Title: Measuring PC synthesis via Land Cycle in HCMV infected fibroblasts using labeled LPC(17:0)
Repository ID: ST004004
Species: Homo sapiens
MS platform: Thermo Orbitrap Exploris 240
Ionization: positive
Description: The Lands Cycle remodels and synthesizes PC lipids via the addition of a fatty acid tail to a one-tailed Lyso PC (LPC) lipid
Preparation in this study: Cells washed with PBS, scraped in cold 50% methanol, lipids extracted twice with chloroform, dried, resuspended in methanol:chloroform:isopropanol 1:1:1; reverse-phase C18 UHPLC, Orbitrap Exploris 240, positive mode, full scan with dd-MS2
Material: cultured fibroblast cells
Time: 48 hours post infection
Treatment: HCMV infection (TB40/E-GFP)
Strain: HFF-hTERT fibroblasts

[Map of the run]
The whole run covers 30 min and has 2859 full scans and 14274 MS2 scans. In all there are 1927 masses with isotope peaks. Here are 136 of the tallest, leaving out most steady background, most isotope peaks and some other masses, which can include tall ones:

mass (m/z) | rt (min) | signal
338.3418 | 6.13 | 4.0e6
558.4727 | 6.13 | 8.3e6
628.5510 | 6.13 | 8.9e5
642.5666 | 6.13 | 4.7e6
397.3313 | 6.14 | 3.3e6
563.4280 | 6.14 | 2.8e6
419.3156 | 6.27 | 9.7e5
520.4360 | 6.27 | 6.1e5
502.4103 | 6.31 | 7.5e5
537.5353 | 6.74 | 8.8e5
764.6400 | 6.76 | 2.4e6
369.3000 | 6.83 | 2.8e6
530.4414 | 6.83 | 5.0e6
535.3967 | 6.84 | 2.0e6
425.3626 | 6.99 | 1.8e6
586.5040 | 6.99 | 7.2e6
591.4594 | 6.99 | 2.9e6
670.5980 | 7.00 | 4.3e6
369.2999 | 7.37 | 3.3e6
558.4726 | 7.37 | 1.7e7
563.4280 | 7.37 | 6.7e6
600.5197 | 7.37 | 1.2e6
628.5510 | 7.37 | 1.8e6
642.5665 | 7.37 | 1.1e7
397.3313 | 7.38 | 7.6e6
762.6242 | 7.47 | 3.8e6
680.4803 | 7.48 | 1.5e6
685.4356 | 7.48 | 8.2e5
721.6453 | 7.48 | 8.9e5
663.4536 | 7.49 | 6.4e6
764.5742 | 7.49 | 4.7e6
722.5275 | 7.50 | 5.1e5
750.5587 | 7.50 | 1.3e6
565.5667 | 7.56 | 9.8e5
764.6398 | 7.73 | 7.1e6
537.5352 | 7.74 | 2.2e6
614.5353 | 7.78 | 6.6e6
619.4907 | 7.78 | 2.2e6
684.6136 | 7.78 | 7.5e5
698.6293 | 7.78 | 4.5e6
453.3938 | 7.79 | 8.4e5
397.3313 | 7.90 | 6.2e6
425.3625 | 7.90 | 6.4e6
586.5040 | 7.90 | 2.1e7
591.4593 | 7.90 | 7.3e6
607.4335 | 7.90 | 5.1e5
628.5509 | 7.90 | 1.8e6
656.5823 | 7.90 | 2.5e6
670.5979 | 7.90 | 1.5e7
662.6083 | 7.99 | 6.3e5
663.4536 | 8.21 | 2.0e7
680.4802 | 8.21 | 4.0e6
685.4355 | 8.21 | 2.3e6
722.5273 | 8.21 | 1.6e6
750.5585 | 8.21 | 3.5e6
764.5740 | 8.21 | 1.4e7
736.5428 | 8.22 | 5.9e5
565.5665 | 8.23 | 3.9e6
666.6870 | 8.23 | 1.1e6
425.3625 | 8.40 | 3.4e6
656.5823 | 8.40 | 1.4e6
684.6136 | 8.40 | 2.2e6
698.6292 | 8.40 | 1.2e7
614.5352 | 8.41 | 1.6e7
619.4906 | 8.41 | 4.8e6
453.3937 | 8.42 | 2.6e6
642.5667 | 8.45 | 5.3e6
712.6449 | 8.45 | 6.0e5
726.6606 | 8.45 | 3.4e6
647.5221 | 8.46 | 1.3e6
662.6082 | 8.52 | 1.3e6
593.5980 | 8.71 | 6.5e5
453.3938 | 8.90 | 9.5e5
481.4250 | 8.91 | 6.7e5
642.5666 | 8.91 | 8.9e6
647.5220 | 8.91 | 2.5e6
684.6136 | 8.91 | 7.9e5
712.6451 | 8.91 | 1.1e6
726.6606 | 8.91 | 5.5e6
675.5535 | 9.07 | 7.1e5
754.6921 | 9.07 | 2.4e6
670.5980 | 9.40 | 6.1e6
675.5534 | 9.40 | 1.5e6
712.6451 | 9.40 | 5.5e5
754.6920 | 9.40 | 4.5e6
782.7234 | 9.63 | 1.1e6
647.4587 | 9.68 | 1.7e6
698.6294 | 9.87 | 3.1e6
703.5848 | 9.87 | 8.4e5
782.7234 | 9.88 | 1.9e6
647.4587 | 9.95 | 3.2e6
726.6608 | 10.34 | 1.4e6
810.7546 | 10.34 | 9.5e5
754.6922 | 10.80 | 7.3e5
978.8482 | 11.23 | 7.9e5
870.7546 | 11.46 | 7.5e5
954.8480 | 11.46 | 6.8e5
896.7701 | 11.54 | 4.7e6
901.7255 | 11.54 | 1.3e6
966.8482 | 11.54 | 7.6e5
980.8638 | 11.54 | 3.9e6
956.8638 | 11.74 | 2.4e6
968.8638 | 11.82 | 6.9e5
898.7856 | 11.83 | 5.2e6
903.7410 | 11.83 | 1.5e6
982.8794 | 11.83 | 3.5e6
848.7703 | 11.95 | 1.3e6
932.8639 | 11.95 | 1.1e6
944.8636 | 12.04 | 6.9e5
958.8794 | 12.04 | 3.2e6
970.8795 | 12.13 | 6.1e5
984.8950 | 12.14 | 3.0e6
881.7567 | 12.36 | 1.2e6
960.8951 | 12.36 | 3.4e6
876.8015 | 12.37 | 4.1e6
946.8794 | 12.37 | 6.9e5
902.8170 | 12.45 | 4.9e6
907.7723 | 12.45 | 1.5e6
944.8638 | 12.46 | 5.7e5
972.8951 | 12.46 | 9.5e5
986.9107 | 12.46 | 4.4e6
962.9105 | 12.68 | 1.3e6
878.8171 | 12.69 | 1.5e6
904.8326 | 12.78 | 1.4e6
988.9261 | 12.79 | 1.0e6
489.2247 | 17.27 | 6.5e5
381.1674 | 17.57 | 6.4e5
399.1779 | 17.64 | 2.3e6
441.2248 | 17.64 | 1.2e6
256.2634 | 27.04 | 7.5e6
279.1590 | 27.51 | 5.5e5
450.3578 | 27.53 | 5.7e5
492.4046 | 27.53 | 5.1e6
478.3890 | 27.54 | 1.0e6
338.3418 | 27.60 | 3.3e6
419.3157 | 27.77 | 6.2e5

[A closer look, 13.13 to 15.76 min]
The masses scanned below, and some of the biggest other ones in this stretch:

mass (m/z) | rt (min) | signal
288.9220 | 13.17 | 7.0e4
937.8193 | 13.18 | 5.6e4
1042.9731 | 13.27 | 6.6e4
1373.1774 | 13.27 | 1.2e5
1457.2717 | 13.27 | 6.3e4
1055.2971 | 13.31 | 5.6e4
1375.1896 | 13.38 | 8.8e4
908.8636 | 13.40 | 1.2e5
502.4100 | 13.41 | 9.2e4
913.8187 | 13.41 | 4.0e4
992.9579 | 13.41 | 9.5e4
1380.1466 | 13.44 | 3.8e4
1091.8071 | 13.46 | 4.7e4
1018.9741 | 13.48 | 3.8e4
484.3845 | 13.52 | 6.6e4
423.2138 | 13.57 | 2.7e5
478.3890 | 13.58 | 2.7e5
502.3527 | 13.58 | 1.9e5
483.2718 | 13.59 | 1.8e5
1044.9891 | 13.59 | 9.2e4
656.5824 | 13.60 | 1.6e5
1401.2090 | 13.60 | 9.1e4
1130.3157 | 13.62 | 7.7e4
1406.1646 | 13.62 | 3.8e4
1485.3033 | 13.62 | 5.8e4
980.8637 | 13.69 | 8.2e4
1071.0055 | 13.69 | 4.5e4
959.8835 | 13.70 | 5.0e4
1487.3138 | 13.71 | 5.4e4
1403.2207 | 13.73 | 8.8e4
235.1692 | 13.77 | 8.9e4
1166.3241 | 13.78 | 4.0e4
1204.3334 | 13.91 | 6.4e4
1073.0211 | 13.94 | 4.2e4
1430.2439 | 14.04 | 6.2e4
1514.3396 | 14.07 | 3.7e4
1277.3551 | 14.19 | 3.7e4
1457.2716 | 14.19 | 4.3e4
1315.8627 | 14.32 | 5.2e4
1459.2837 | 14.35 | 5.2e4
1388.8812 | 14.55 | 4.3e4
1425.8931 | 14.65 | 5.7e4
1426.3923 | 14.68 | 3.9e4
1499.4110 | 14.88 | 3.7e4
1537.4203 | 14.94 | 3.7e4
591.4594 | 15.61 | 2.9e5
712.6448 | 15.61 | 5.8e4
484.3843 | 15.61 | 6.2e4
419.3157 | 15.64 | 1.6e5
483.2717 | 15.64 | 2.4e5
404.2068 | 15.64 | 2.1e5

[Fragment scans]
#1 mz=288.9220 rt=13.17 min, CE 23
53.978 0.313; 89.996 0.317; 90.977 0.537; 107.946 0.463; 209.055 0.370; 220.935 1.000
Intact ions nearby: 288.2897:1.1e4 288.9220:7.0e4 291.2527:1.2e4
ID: Reads as inorganic or metal-containing ion.

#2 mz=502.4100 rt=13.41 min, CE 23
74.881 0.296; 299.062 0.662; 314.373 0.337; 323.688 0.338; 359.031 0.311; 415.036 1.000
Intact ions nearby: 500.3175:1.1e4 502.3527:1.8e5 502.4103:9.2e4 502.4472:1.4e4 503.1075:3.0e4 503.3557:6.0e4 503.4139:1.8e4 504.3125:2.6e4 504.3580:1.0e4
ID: Reads as siloxane background ion. This scan alone may not settle the call. The spectrum may be mixed.

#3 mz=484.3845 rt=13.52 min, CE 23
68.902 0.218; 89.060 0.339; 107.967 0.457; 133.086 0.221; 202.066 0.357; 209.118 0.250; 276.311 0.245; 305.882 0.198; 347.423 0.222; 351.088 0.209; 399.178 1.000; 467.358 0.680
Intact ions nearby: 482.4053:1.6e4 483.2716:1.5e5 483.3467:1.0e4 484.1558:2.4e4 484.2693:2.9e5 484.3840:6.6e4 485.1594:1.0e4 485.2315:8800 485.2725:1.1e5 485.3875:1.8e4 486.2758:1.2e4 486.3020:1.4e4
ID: Likely formula C24H50O8 ([M+NH4]+, ion C24H54NO8+). The spectrum may be mixed.

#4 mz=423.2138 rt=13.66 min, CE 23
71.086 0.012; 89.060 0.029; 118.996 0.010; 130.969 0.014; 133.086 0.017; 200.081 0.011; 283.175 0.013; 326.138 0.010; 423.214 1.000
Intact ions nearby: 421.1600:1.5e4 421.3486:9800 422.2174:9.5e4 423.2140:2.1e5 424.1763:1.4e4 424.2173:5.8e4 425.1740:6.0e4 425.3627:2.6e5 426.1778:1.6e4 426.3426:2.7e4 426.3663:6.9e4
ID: Ion formula probably C24H32NaO5+. Another ion of the same compound would help confirm this.
Fragment ions: m/z 71.086 C5H11+; m/z 200.081 C11H13NaO2+•; m/z 423.214 C24H32NaO5+ precursor

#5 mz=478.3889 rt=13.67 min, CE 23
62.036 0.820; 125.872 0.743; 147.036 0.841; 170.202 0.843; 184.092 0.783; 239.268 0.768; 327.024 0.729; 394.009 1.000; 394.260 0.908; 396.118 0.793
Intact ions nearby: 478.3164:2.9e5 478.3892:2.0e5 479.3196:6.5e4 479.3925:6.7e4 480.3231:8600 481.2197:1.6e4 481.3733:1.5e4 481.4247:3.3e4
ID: Ion formula probably C29H52NO4+. This scan alone may not settle the call. Some main peaks are unassigned, so the spectrum may be mixed. The spectrum may be mixed.

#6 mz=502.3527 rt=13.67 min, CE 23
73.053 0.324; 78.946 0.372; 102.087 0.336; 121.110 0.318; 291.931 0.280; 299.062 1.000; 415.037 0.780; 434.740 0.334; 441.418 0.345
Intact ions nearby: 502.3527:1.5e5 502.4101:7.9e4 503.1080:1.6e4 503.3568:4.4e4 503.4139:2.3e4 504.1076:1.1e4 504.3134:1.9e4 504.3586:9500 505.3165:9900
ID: Reads as siloxane background ion. This scan alone may not settle the call.

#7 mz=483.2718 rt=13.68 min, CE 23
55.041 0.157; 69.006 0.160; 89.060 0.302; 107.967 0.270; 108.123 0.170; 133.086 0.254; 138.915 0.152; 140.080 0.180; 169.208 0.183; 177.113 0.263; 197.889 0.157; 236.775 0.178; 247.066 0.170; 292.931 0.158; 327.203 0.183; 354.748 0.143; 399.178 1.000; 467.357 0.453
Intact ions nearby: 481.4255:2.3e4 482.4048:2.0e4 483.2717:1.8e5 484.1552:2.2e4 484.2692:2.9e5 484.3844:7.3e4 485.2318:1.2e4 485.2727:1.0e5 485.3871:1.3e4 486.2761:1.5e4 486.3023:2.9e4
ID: Unassigned.

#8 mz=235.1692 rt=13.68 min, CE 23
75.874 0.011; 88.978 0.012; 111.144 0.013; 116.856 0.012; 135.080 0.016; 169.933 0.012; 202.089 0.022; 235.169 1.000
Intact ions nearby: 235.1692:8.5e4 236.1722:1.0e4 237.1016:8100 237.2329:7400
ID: Ion formula C15H23O2+; adduct and structure open. This scan alone may not settle the call.

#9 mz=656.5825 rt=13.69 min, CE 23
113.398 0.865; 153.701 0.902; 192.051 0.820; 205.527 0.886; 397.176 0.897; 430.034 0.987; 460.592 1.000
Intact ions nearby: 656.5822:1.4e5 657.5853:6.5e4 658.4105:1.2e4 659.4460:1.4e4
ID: Ion formula probably C39H78NO6+. This scan alone may not settle the call. Some main peaks are unassigned, so the spectrum may be mixed.

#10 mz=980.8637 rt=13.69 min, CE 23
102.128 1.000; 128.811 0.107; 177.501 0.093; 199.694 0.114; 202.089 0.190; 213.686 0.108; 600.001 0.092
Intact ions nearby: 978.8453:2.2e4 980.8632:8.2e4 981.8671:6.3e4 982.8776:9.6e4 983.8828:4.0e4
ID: Ion formula probably C63H114NO6+.

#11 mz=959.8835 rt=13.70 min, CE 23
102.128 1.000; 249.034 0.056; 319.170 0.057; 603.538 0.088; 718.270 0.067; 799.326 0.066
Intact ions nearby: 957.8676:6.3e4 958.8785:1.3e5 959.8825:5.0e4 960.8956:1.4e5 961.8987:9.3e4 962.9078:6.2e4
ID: Ion formula probably C61H116NO6+. What was isolated is the M+1 isotope of that ion.

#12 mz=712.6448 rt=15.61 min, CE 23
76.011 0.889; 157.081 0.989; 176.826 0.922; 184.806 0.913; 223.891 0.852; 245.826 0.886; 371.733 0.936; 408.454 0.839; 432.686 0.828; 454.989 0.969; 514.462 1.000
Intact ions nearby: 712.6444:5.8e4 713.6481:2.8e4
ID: Ion formula probably C43H86NO6+. Some main peaks are unassigned, so the spectrum may be mixed.

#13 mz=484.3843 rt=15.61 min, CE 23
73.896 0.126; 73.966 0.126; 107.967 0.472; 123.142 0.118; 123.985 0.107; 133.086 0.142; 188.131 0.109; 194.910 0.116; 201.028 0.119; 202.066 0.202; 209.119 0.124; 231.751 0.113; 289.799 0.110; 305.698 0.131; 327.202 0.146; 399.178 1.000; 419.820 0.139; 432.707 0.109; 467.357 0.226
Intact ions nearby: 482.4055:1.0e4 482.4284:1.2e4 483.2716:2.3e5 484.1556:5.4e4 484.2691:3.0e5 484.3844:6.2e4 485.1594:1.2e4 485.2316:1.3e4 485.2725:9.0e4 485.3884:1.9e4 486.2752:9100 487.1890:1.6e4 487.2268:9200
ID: Ion formula probably C24H54NO8+. This scan alone may not settle the call. The spectrum may be mixed.

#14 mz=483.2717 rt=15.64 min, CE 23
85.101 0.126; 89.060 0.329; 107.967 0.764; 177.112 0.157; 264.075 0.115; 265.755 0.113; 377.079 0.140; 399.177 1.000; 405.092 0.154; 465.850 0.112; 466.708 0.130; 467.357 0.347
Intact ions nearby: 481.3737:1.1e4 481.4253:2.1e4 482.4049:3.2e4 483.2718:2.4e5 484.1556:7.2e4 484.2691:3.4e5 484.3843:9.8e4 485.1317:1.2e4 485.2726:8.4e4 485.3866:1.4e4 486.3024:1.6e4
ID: Ion formula probably C27H40NaO6+. Another ion of the same compound would help confirm this. Some main peaks are unassigned, so the spectrum may be mixed.

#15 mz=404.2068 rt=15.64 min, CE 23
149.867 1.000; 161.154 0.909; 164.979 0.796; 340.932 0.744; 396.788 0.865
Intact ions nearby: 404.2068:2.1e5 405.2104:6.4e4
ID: Ion formula probably C22H30NO6+. This scan alone may not settle the call. Some main peaks are unassigned, so the spectrum may be mixed.

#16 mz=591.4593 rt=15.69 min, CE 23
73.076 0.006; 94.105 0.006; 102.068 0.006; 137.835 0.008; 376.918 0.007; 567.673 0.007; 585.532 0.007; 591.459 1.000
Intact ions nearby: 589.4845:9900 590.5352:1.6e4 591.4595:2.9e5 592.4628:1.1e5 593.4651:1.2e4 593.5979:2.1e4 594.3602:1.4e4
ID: Ion formula probably C34H64NaO6+. This scan alone may not settle the call.

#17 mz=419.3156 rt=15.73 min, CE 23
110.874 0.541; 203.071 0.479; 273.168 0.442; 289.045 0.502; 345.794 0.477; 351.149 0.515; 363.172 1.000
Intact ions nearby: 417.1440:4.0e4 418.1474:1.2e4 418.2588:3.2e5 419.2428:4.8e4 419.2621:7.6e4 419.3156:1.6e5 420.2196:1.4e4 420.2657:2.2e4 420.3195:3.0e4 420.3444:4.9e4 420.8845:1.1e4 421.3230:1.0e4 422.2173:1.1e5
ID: Ion formula probably C26H43O4+. This scan alone may not settle the call. Some main peaks are unassigned, so the spectrum may be mixed.

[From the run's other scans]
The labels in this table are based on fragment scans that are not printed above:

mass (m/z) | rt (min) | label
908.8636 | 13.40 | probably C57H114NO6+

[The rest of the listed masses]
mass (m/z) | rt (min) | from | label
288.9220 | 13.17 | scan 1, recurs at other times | probably an inorganic or metal-containing ion (perhaps background, or a peak's tail)
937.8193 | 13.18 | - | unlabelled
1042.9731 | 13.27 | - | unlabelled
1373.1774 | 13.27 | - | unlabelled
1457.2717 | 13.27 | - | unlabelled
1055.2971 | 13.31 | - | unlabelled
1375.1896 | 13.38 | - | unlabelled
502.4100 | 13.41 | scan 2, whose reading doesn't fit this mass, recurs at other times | unlabelled (perhaps background, or a peak's tail)
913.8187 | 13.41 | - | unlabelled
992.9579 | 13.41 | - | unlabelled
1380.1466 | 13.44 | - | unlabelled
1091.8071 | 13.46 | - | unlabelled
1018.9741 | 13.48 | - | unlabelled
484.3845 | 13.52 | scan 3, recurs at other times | probably C24H50O8 [M+NH4]+ (the spectrum may be mixed) (perhaps background, or a peak's tail)
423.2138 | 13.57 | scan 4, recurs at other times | tentatively C24H32NaO5+ (perhaps background, or a peak's tail)
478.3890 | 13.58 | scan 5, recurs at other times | tentatively C29H52NO4+ (the spectrum may be mixed) (perhaps background, or a peak's tail)
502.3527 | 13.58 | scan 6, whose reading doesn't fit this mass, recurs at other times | unlabelled (perhaps background, or a peak's tail)
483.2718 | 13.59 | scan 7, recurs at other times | unlabelled (perhaps background, or a peak's tail)
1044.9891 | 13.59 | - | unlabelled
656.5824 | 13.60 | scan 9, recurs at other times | tentatively C39H78NO6+ (the spectrum may be mixed) (perhaps background, or a peak's tail)
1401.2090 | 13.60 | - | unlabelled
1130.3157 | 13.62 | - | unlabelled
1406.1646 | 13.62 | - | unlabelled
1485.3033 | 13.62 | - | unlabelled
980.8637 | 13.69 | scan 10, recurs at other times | tentatively C63H114NO6+ (perhaps background, or a peak's tail)
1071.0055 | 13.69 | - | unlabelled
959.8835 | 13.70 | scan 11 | perhaps an isotope peak of C61H116NO6+
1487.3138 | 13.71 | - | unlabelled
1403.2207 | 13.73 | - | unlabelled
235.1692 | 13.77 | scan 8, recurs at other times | probably C15H23O2+ (perhaps background, or a peak's tail)
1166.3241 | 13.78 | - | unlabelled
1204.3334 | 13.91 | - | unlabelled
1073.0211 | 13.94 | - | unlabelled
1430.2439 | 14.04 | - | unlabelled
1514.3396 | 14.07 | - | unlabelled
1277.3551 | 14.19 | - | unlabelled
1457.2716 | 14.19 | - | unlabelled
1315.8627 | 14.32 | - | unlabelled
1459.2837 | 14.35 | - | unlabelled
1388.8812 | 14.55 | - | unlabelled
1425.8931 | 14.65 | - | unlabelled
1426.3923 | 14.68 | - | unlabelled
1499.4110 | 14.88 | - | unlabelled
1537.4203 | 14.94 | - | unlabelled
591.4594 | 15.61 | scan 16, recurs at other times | tentatively C34H64NaO6+ (perhaps background, or a peak's tail)
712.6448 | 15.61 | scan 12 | tentatively C43H86NO6+ (the spectrum may be mixed)
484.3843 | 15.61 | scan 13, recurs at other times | tentatively C24H54NO8+ (the spectrum may be mixed) (perhaps background, or a peak's tail)
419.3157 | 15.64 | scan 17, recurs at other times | tentatively C26H43O4+ (the spectrum may be mixed) (perhaps background, or a peak's tail)
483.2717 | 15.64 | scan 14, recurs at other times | tentatively C27H40NaO6+ (the spectrum may be mixed) (perhaps background, or a peak's tail)
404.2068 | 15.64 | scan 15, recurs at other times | tentatively C22H30NO6+ (the spectrum may be mixed) (perhaps background, or a peak's tail)